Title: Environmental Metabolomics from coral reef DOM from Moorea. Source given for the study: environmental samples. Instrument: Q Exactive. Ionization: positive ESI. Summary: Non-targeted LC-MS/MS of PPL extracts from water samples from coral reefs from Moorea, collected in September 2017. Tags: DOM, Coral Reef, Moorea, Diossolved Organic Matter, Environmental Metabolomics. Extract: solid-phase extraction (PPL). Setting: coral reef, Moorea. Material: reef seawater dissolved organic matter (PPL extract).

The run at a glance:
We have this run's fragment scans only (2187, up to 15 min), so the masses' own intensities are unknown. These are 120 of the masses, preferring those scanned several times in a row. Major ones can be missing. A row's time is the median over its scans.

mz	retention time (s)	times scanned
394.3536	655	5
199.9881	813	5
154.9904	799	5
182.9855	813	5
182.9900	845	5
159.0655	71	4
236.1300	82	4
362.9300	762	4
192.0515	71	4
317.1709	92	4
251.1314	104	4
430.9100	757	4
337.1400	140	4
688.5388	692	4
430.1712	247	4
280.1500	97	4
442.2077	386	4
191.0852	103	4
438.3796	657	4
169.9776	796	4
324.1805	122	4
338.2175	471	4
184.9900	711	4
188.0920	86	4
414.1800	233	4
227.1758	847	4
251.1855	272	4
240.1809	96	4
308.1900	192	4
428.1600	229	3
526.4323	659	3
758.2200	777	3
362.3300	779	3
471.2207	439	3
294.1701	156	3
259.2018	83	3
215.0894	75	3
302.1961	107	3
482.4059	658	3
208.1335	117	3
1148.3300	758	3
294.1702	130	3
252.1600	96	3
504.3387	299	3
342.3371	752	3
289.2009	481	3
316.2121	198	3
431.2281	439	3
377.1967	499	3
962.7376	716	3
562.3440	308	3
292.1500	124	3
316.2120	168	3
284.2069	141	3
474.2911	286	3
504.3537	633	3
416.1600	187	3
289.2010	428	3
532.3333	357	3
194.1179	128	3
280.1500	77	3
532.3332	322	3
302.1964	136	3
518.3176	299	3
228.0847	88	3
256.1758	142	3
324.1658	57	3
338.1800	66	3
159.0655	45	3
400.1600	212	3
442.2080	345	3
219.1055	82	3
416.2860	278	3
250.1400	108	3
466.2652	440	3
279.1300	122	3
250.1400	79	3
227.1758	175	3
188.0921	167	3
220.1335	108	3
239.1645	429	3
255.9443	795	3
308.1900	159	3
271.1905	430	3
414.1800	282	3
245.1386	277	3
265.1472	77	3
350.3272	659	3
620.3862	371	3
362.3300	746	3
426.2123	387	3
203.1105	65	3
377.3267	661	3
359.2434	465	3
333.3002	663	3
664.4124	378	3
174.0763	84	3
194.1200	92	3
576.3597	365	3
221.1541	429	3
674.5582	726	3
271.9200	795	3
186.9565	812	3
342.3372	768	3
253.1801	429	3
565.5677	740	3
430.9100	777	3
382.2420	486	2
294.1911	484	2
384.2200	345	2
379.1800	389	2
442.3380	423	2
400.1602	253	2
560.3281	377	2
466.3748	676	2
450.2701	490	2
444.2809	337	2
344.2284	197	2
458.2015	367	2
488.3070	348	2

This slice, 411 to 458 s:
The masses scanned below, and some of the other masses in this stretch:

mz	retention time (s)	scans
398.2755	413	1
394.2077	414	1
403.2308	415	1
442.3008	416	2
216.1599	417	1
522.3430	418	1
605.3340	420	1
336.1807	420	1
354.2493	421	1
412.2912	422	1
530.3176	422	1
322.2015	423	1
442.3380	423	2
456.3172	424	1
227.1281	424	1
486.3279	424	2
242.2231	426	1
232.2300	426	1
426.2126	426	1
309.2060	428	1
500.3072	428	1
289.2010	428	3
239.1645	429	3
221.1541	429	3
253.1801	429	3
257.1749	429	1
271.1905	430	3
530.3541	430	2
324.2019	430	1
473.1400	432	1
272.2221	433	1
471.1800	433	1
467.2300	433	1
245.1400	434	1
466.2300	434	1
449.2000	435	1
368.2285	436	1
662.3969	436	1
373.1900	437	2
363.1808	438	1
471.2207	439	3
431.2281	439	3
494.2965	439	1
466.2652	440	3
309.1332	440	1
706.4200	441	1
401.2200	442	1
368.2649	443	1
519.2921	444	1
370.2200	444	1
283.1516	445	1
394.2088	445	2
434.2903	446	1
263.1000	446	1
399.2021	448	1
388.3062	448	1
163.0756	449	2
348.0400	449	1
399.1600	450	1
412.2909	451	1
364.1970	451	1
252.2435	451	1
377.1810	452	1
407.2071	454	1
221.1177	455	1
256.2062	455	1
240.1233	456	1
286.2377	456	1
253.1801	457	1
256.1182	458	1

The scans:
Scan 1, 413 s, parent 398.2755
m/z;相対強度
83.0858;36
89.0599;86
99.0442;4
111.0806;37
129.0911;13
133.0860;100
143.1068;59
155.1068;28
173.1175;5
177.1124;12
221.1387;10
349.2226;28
C18H40NO8+; most likely C18H36O8 as [M+NH4]+. No structure assigned. (p = 0.99).
Annotated peaks: 83.0858 C6H11+; 89.0599 C4H9O2+; 99.0442 C5H7O2+; 111.0806 C7H11O+; 129.0911 C7H13O2+; 133.0860 C6H13O3+; 143.1068 C8H15O2+; 155.1068 C9H15O2+; 173.1175 C9H17O3+; 177.1124 C8H17O4+; 221.1387 C10H21O5+; 349.2226 C17H33O7+

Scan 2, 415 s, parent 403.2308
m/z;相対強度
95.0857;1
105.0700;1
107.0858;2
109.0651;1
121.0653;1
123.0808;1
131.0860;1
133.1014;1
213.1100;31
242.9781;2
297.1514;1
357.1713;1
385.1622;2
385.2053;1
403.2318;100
Elutes with scan 1, and the two masses fit one molecule, C18H36O8, as [M+NH4]+ there and [M+Na]+ here. The ion is then C18H36NaO8+.
Annotated peaks: 95.0857 C7H11+; 105.0700 C8H9+; 107.0858 C8H11+; 109.0651 C7H9O+; 121.0653 C8H9O+; 123.0808 C8H11O+; 131.0860 C10H11+; 133.1014 C10H13+; 213.1100 C9H18NaO4+; 403.2318 C18H36NaO8+ precursor

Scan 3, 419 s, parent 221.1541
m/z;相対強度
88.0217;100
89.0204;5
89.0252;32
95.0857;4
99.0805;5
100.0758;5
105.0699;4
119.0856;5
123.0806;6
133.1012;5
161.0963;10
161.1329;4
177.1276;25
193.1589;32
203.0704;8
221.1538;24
Composition C14H21O2+; not identified further. Much of the strong signal is not assigned to this ion.

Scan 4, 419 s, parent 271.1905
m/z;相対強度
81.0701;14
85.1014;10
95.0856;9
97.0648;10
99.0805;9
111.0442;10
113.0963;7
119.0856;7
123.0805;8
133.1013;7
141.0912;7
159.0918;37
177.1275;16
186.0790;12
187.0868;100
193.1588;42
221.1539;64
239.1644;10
C15H27O4+; most likely C15H26O4 as [M+H]+. No structure assigned. This scan alone may not settle the call. (p = 0.79).
Annotated peaks: 81.0701 C6H9+; 85.1014 C6H13+; 95.0856 C7H11+; 97.0648 C6H9O+; 99.0805 C6H11O+; 111.0442 C6H7O2+; 113.0963 C7H13O+; 119.0856 C9H11+; 123.0805 C8H11O+; 133.1013 C10H13+; 141.0912 C8H13O2+; 177.1275 C12H17O+; 193.1588 C13H21O+; 221.1539 C14H21O2+; 239.1644 C14H23O3+

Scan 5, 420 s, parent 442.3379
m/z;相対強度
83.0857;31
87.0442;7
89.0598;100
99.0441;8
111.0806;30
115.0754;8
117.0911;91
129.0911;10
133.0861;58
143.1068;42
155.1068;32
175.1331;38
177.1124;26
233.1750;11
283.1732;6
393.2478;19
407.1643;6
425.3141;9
C21H48NO8+; most likely C21H44O8 as [M+NH4]+. No structure assigned. (p = 0.98).
Annotated peaks: 83.0857 C6H11+; 87.0442 C4H7O2+; 89.0598 C4H9O2+; 99.0441 C5H7O2+; 111.0806 C7H11O+; 115.0754 C6H11O2+; 117.0911 C6H13O2+; 129.0911 C7H13O2+; 133.0861 C6H13O3+; 143.1068 C8H15O2+; 155.1068 C9H15O2+; 175.1331 C9H19O3+; 177.1124 C8H17O4+; 233.1750 C12H25O4+

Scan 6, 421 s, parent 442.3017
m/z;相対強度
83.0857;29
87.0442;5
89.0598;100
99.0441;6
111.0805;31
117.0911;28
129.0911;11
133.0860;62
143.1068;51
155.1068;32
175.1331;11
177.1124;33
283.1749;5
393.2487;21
C20H44NO9+; most likely C20H40O9 as [M+NH4]+. No structure assigned. (p = 0.98).
Annotated peaks: 83.0857 C6H11+; 87.0442 C4H7O2+; 89.0598 C4H9O2+; 99.0441 C5H7O2+; 111.0805 C7H11O+; 117.0911 C6H13O2+; 129.0911 C7H13O2+; 133.0860 C6H13O3+; 143.1068 C8H15O2+; 155.1068 C9H15O2+; 175.1331 C9H19O3+; 177.1124 C8H17O4+; 283.1749 C12H27O7+; 393.2487 C19H37O8+

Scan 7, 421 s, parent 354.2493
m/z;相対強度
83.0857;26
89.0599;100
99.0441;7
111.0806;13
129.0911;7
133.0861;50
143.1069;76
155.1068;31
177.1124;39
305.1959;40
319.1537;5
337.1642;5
C16H36NO7+; most likely C16H32O7 as [M+NH4]+. No structure assigned. (p = 1.00).
Annotated peaks: 83.0857 C6H11+; 89.0599 C4H9O2+; 99.0441 C5H7O2+; 111.0806 C7H11O+; 129.0911 C7H13O2+; 133.0861 C6H13O3+; 143.1069 C8H15O2+; 155.1068 C9H15O2+; 177.1124 C8H17O4+; 305.1959 C15H29O6+

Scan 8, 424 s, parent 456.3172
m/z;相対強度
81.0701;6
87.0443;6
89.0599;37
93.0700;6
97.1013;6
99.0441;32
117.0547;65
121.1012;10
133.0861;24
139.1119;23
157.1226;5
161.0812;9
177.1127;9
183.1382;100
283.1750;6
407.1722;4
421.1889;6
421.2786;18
C21H46NO9+; most likely C21H42O9 as [M+NH4]+. No structure assigned. (p = 0.93).
Annotated peaks: 81.0701 C6H9+; 87.0443 C4H7O2+; 89.0599 C4H9O2+; 93.0700 C7H9+; 97.1013 C7H13+; 99.0441 C5H7O2+; 117.0547 C5H9O3+; 121.1012 C9H13+; 133.0861 C6H13O3+; 139.1119 C9H15O+; 157.1226 C9H17O2+; 161.0812 C7H13O4+; 177.1127 C8H17O4+; 183.1382 C11H19O2+; 283.1750 C12H27O7+

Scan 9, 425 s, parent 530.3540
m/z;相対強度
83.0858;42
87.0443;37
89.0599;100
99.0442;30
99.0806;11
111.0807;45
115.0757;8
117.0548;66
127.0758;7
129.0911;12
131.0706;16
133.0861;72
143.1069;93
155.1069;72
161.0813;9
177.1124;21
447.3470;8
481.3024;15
C24H52NO11+; most likely C24H48O11 as [M+NH4]+. No structure assigned. (p = 0.96).
Annotated peaks: 83.0858 C6H11+; 87.0443 C4H7O2+; 89.0599 C4H9O2+; 99.0442 C5H7O2+; 99.0806 C6H11O+; 111.0807 C7H11O+; 115.0757 C6H11O2+; 117.0548 C5H9O3+; 127.0758 C7H11O2+; 129.0911 C7H13O2+; 131.0706 C6H11O3+; 133.0861 C6H13O3+; 143.1069 C8H15O2+; 155.1069 C9H15O2+; 161.0813 C7H13O4+; 177.1124 C8H17O4+; 481.3024 C23H45O10+

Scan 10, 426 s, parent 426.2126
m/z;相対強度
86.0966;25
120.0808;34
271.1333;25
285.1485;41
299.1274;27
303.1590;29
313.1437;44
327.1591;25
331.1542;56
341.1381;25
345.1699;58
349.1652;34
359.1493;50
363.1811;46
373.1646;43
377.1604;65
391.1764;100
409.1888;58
Composition C21H32NO8+; not identified further. (p = 1.00).
Annotated peaks: 285.1485 C18H21O3+; 299.1274 C18H19O4+; 303.1590 C18H23O4+; 313.1437 C19H21O4+; 327.1591 C20H23O4+; 331.1542 C19H23O5+; 341.1381 C20H21O5+; 345.1699 C20H25O5+; 349.1652 C19H25O6+; 359.1493 C20H23O6+; 363.1811 C20H27O6+; 373.1646 C21H25O6+; 377.1604 C20H25O7+; 391.1764 C21H27O7+

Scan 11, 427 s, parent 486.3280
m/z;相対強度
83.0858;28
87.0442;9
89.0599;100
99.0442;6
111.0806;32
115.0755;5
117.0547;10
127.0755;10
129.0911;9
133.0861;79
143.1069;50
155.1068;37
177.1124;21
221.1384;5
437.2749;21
C22H48NO10+; most likely C22H44O10 as [M+NH4]+. No structure assigned. (p = 0.99).
Annotated peaks: 83.0858 C6H11+; 87.0442 C4H7O2+; 89.0599 C4H9O2+; 99.0442 C5H7O2+; 111.0806 C7H11O+; 115.0755 C6H11O2+; 117.0547 C5H9O3+; 127.0755 C7H11O2+; 129.0911 C7H13O2+; 133.0861 C6H13O3+; 143.1069 C8H15O2+; 155.1068 C9H15O2+; 177.1124 C8H17O4+; 221.1384 C10H21O5+; 437.2749 C21H41O9+

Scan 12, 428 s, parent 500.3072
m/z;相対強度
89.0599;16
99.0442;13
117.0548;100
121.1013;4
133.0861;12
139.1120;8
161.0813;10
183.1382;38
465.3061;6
C22H46NO11+; most likely C22H42O11 as [M+NH4]+. No structure assigned. (p = 0.90).
Annotated peaks: 89.0599 C4H9O2+; 99.0442 C5H7O2+; 117.0548 C5H9O3+; 121.1013 C9H13+; 133.0861 C6H13O3+; 139.1120 C9H15O+; 161.0813 C7H13O4+; 183.1382 C11H19O2+

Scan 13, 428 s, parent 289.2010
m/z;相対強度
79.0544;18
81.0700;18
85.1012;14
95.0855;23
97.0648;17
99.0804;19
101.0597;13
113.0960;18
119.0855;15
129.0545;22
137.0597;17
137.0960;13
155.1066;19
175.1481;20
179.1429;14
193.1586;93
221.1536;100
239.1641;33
C15H29O5+; most likely C15H28O5 as [M+H]+. No structure assigned. (p = 1.00).
Annotated peaks: 79.0544 C6H7+; 81.0700 C6H9+; 85.1012 C6H13+; 95.0855 C7H11+; 97.0648 C6H9O+; 99.0804 C6H11O+; 101.0597 C5H9O2+; 113.0960 C7H13O+; 119.0855 C9H11+; 129.0545 C6H9O3+; 137.0597 C8H9O2+; 137.0960 C9H13O+; 155.1066 C9H15O2+; 175.1481 C13H19+; 179.1429 C12H19O+; 193.1586 C13H21O+; 221.1536 C14H21O2+; 239.1641 C14H23O3+

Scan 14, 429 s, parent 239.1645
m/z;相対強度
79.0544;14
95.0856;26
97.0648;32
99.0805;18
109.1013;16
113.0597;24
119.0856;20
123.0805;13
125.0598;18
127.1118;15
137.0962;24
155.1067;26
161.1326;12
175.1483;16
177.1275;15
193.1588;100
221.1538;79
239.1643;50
Composition C14H23O3+; not identified further. (p = 1.00).
Annotated peaks: 79.0544 C6H7+; 95.0856 C7H11+; 97.0648 C6H9O+; 99.0805 C6H11O+; 109.1013 C8H13+; 113.0597 C6H9O2+; 119.0856 C9H11+; 123.0805 C8H11O+; 125.0598 C7H9O2+; 127.1118 C8H15O+; 137.0962 C9H13O+; 155.1067 C9H15O2+; 161.1326 C12H17+; 175.1483 C13H19+; 177.1275 C12H17O+; 193.1588 C13H21O+; 221.1538 C14H21O2+; 239.1643 C14H23O3+ precursor

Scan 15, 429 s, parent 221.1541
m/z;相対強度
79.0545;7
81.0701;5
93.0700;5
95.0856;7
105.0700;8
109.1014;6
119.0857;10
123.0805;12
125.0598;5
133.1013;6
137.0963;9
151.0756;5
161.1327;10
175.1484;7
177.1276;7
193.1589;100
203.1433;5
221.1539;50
Composition C14H21O2+; not identified further. (p = 1.00).
Annotated peaks: 79.0545 C6H7+; 81.0701 C6H9+; 93.0700 C7H9+; 95.0856 C7H11+; 105.0700 C8H9+; 109.1014 C8H13+; 119.0857 C9H11+; 123.0805 C8H11O+; 125.0598 C7H9O2+; 133.1013 C10H13+; 137.0963 C9H13O+; 151.0756 C9H11O2+; 161.1327 C12H17+; 175.1484 C13H19+; 177.1276 C12H17O+; 193.1589 C13H21O+; 203.1433 C14H19O+; 221.1539 C14H21O2+ precursor

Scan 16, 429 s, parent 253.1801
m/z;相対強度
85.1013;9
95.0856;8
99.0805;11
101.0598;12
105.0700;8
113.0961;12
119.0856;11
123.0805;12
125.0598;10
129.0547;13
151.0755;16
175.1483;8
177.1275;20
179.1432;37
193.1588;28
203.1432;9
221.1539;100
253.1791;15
Appears at about the same time as scan 4, and the two masses fit one molecule, C15H26O4, as [M+H]+ there and [M+H-H2O]+ here. That would make the ion C15H25O3+.
Annotated peaks: 85.1013 C6H13+; 95.0856 C7H11+; 99.0805 C6H11O+; 101.0598 C5H9O2+; 105.0700 C8H9+; 113.0961 C7H13O+; 119.0856 C9H11+; 123.0805 C8H11O+; 125.0598 C7H9O2+; 129.0547 C6H9O3+; 151.0755 C9H11O2+; 175.1483 C13H19+; 177.1275 C12H17O+; 179.1432 C12H19O+; 193.1588 C13H21O+; 203.1432 C14H19O+; 221.1539 C14H21O2+; 253.1791 C15H25O3+ precursor

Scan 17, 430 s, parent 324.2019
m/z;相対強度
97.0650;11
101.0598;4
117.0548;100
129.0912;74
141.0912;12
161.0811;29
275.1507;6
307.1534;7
C14H30NO7+; most likely C14H26O7 as [M+NH4]+. No structure assigned. (p = 0.97).
Annotated peaks: 97.0650 C6H9O+; 101.0598 C5H9O2+; 117.0548 C5H9O3+; 129.0912 C7H13O2+; 141.0912 C8H13O2+; 161.0811 C7H13O4+

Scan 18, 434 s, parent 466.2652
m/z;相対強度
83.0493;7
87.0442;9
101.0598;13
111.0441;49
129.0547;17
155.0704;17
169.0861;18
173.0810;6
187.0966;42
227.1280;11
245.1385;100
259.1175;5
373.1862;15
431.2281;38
C21H40NO10+; most likely C21H36O10 as [M+NH4]+. No structure assigned. (p = 0.95).
Annotated peaks: 83.0493 C5H7O+; 87.0442 C4H7O2+; 101.0598 C5H9O2+; 111.0441 C6H7O2+; 129.0547 C6H9O3+; 155.0704 C8H11O3+; 169.0861 C9H13O3+; 173.0810 C8H13O4+; 187.0966 C9H15O4+; 227.1280 C12H19O4+; 245.1385 C12H21O5+; 259.1175 C12H19O6+; 373.1862 C18H29O8+; 431.2281 C21H35O9+

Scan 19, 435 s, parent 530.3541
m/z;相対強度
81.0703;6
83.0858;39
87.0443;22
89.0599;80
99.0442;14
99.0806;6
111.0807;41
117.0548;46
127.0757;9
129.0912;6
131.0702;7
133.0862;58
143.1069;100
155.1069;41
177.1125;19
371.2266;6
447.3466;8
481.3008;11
C24H52NO11+; most likely C24H48O11 as [M+NH4]+. No structure assigned. (p = 0.96).
Annotated peaks: 81.0703 C6H9+; 83.0858 C6H11+; 87.0443 C4H7O2+; 89.0599 C4H9O2+; 99.0442 C5H7O2+; 99.0806 C6H11O+; 111.0807 C7H11O+; 117.0548 C5H9O3+; 127.0757 C7H11O2+; 129.0912 C7H13O2+; 131.0702 C6H11O3+; 133.0862 C6H13O3+; 143.1069 C8H15O2+; 155.1069 C9H15O2+; 177.1125 C8H17O4+; 481.3008 C23H45O10+

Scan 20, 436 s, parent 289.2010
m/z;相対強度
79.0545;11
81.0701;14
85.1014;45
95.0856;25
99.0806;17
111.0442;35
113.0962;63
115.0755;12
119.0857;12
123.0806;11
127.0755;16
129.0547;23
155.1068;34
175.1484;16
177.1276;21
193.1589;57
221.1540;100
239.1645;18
C15H29O5+; most likely C15H28O5 as [M+H]+. No structure assigned. (p = 1.00).
Annotated peaks: 79.0545 C6H7+; 81.0701 C6H9+; 85.1014 C6H13+; 95.0856 C7H11+; 99.0806 C6H11O+; 111.0442 C6H7O2+; 113.0962 C7H13O+; 115.0755 C6H11O2+; 119.0857 C9H11+; 123.0806 C8H11O+; 127.0755 C7H11O2+; 129.0547 C6H9O3+; 155.1068 C9H15O2+; 175.1484 C13H19+; 177.1276 C12H17O+; 193.1589 C13H21O+; 221.1540 C14H21O2+; 239.1645 C14H23O3+

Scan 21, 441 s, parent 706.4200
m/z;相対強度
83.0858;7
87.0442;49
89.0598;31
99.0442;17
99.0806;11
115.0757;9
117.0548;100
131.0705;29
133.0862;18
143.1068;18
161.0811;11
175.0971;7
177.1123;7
C31H64NO16+; most likely C31H60O16 as [M+NH4]+. No structure assigned. (p = 0.98).
Chance of each structure for C31H60O16 [M+NH4]+: 0.12 CCOC(=O)CCOCCOCCOCCOCCOCCOCCOCCOCCOCCOCCOCCOCCC(=O)OC; 0.05 C=COCCOCCOCCOCCOCCOCCOCCOCCOCCOCCOCCOCCOCCOCCC(=O)O (in silico); 0.83 not listed
Annotated peaks: 83.0858 C6H11+; 87.0442 C4H7O2+; 89.0598 C4H9O2+; 99.0442 C5H7O2+; 99.0806 C6H11O+; 115.0757 C6H11O2+; 117.0548 C5H9O3+; 131.0705 C6H11O3+; 133.0862 C6H13O3+; 143.1068 C8H15O2+; 161.0811 C7H13O4+; 175.0971 C8H15O4+; 177.1123 C8H17O4+

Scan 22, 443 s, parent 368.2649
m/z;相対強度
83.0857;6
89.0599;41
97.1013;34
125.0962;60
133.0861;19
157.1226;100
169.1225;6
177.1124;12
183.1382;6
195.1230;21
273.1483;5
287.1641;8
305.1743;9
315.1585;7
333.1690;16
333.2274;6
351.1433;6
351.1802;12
C17H38NO7+; most likely C17H34O7 as [M+NH4]+. No structure assigned. (p = 0.94).
Annotated peaks: 83.0857 C6H11+; 89.0599 C4H9O2+; 97.1013 C7H13+; 125.0962 C8H13O+; 133.0861 C6H13O3+; 157.1226 C9H17O2+; 169.1225 C10H17O2+; 177.1124 C8H17O4+; 183.1382 C11H19O2+; 195.1230 C8H19O5+; 333.2274 C17H33O6+

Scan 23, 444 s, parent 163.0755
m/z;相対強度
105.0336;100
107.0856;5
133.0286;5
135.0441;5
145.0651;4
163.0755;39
Composition C10H11O2+; not identified further. (p = 1.00).
Annotated peaks: 105.0336 C7H5O+; 107.0856 C8H11+; 133.0286 C8H5O2+; 135.0441 C8H7O2+; 145.0651 C10H9O+; 163.0755 C10H11O2+ precursor

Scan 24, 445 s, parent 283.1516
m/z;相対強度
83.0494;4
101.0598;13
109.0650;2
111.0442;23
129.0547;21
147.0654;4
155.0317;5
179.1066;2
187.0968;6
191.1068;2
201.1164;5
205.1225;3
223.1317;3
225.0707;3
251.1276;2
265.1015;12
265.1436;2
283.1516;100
C13H24NaO5+; most likely C13H24O5 as [M+Na]+. No structure assigned. This ion alone may not settle the call. (p = 0.92).
Annotated peaks: 83.0494 C5H7O+; 101.0598 C5H9O2+; 109.0650 C7H9O+; 111.0442 C6H7O2+; 129.0547 C6H9O3+; 147.0654 C6H11O4+; 155.0317 C5H8NaO4+; 179.1066 C11H15O2+; 187.0968 C9H15O4+; 191.1068 C12H15O2+; 205.1225 C13H17O2+; 223.1317 C11H20NaO3+; 283.1516 C13H24NaO5+ precursor

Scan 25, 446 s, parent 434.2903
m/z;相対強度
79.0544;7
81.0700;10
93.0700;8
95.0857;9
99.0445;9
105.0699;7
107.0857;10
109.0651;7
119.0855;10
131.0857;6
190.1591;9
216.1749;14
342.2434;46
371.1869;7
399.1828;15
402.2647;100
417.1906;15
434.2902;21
Ion formula probably C25H40NO5+. (p = 0.87).
Chance of each structure for C25H39NO5 [M+H]+: 0.13 CCN1CC2(C)CCC(OC)C34C5CC6C(OC)CC(O)(C(CC23)C14)C5C6OC(C)=O; 0.04 Flavichalasine F, COC1CC(=O)C23C(=O)NC(CC(C)C)C2C(C)C(C)=CC3C=C(C)CCC(O)C1O; 0.83 not listed
Annotated peaks: 79.0544 C6H7+; 81.0700 C6H9+; 93.0700 C7H9+; 95.0857 C7H11+; 99.0445 C5H7O2+; 105.0699 C8H9+; 107.0857 C8H11+; 109.0651 C7H9O+; 119.0855 C9H11+; 131.0857 C10H11+; 190.1591 C13H20N+; 216.1749 C15H22N+; 342.2434 C22H32NO2+; 402.2647 C24H36NO4+; 434.2902 C25H40NO5+ precursor

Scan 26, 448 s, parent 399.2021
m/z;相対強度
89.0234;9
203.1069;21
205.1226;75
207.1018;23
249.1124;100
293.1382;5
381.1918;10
Composition C20H31O8+; not identified further. This ion alone may not settle the call. (p = 0.92).
Annotated peaks: 89.0234 C3H5O3+; 203.1069 C13H15O2+; 205.1226 C13H17O2+; 207.1018 C12H15O3+; 249.1124 C14H17O4+; 293.1382 C16H21O5+; 381.1918 C20H29O7+

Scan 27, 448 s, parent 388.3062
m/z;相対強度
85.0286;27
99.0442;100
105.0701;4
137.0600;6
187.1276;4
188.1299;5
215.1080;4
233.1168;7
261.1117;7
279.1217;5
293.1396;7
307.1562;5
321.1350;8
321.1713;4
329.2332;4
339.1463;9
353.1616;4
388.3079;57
Composition C21H42NO5+; not identified further. (p = 0.97).
Annotated peaks: 85.0286 C4H5O2+; 99.0442 C5H7O2+; 105.0701 C8H9+; 137.0600 C8H9O2+; 329.2332 C18H33O5+; 388.3079 C21H42NO5+ precursor

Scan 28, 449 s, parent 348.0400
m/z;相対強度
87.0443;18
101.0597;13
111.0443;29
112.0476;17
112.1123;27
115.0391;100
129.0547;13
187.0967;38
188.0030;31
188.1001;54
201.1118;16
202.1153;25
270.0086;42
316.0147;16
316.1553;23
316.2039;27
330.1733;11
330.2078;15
Ion formula probably C14H16Cl2NO5+. (p = 0.59).
Annotated peaks: 87.0443 C4H7O2+; 101.0597 C5H9O2+; 111.0443 C6H7O2+; 112.1123 C7H14N+; 115.0391 C5H7O3+; 129.0547 C6H9O3+; 187.0967 C9H15O4+; 188.0030 C8H8Cl2N+; 270.0086 C12H10Cl2NO2+; 316.0147 C13H12Cl2NO4+

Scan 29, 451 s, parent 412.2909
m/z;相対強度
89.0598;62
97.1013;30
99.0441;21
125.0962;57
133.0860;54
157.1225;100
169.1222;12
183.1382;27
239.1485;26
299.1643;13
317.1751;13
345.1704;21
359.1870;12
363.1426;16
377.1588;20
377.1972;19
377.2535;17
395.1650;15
C19H42NO8+; most likely C19H38O8 as [M+NH4]+. No structure assigned. (p = 0.97). Likely class: Fatty Acyls.
Annotated peaks: 89.0598 C4H9O2+; 97.1013 C7H13+; 99.0441 C5H7O2+; 125.0962 C8H13O+; 133.0860 C6H13O3+; 157.1225 C9H17O2+; 169.1222 C10H17O2+; 183.1382 C11H19O2+; 239.1485 C10H23O6+; 377.2535 C19H37O7+

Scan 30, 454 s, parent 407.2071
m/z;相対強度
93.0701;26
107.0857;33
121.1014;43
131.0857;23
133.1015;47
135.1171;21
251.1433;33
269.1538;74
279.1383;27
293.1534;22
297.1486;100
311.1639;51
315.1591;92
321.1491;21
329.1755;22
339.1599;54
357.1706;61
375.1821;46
C22H31O7+; most likely C22H30O7 as [M+H]+. No structure assigned. (p = 0.96).
Annotated peaks: 93.0701 C7H9+; 107.0857 C8H11+; 121.1014 C9H13+; 131.0857 C10H11+; 133.1015 C10H13+; 135.1171 C10H15+; 269.1538 C18H21O2+; 279.1383 C19H19O2+; 293.1534 C20H21O2+; 297.1486 C19H21O3+; 311.1639 C20H23O3+; 315.1591 C19H23O4+; 321.1491 C21H21O3+; 329.1755 C20H25O4+; 339.1599 C21H23O4+; 357.1706 C21H25O5+

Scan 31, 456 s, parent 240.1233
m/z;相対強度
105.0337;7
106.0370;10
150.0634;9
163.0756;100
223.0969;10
C12H18NO4+; most likely C12H14O4 as [M+NH4]+. No structure assigned. (p = 0.98).
Chance of each structure for C12H14O4 [M+NH4]+: 0.11 dimethyl 2-methyl-2-phenylpropanedioate, COC(=O)C(C)(C(=O)OC)c1ccccc1; 0.89 not listed
Annotated peaks: 105.0337 C7H5O+; 163.0756 C10H11O2+; 223.0969 C12H15O4+

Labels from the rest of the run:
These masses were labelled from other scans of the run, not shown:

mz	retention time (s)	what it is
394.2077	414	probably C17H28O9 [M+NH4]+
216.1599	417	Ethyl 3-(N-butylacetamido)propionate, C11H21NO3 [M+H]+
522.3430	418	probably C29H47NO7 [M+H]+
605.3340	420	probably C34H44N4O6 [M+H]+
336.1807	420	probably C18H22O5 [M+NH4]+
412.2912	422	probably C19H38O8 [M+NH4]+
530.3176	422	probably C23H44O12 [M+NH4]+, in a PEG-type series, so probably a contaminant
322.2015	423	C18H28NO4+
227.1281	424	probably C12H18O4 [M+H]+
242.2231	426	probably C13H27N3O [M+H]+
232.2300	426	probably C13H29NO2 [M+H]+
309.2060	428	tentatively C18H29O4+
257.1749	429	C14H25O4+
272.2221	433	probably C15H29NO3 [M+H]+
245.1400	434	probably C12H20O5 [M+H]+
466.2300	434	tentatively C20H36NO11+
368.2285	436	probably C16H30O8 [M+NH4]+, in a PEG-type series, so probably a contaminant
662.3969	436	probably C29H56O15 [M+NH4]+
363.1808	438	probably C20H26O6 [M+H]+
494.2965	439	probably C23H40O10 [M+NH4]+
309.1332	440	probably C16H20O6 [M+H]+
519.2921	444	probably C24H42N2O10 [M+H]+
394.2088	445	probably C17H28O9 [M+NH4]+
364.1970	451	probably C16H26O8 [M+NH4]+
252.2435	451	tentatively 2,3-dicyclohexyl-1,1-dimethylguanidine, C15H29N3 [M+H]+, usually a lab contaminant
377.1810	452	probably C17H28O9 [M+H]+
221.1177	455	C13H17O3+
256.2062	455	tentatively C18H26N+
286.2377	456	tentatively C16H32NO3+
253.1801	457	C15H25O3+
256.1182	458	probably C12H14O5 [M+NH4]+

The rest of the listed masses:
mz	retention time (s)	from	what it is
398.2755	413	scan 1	probably C18H36O8 [M+NH4]+, in a PEG-type series, so probably a contaminant
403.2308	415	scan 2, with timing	probably [M+Na]+ of the molecule that gives 398.2755 (C18H36O8), in a PEG-type series, so probably a contaminant
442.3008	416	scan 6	probably C20H40O9 [M+NH4]+, in a PEG-type series, so probably a contaminant
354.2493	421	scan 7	probably C16H32O7 [M+NH4]+, in a PEG-type series, so probably a contaminant
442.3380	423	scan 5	probably C21H44O8 [M+NH4]+
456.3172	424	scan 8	probably C21H42O9 [M+NH4]+
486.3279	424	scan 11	probably C22H44O10 [M+NH4]+, in a PEG-type series, so probably a contaminant
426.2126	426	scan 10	C21H32NO8+
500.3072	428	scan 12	probably C22H42O11 [M+NH4]+
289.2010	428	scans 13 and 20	probably C15H28O5 [M+H]+
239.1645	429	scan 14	C14H23O3+
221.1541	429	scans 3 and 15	probably C14H21O2+ (the spectrum may be mixed)
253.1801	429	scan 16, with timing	probably [M+H-2H2O]+ of the molecule that gives 289.2010 (C15H28O5)
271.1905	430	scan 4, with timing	probably [M+H-H2O]+ of the molecule that gives 289.2010 (C15H28O5)
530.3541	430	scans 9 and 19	probably C24H48O11 [M+NH4]+, in a PEG-type series, so probably a contaminant
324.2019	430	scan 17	probably C14H26O7 [M+NH4]+, in a PEG-type series, so probably a contaminant
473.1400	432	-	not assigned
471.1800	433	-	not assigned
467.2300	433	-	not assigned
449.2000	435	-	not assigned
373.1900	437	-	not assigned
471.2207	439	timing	probably [M+Na]+ of the molecule that gives 466.2652 (C21H36O10)
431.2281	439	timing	probably [M+H-H2O]+ of the molecule that gives 466.2652 (C21H36O10)
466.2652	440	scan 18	probably C21H36O10 [M+NH4]+
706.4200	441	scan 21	probably C31H60O16 [M+NH4]+
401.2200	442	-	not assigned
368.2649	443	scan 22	probably C17H34O7 [M+NH4]+
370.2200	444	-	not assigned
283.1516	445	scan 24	probably C13H24O5 [M+Na]+
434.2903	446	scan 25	tentatively C25H40NO5+
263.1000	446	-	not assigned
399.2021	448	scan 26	probably C20H31O8+
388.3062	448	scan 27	C21H42NO5+
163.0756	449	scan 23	C10H11O2+
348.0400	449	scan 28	tentatively C14H16Cl2NO5+
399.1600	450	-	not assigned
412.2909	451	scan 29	probably C19H38O8 [M+NH4]+
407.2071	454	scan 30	probably C22H30O7 [M+H]+
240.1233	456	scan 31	probably C12H14O4 [M+NH4]+

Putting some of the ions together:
- At 413 s, 2 masses probably come from one molecule, C18H36O8, in a PEG-type series, so probably a contaminant: 398.2755 [M+NH4]+ and 403.2308 [M+Na]+.
- At 428 s, 3 masses probably come from one molecule, C15H28O5: 289.2010 [M+H]+, 271.1905 [M+H-H2O]+ and 253.1801 [M+H-2H2O]+.
- At 440 s, 3 masses probably come from one molecule, C21H36O10: 466.2652 [M+NH4]+, 471.2207 [M+Na]+ and 431.2281 [M+H-H2O]+.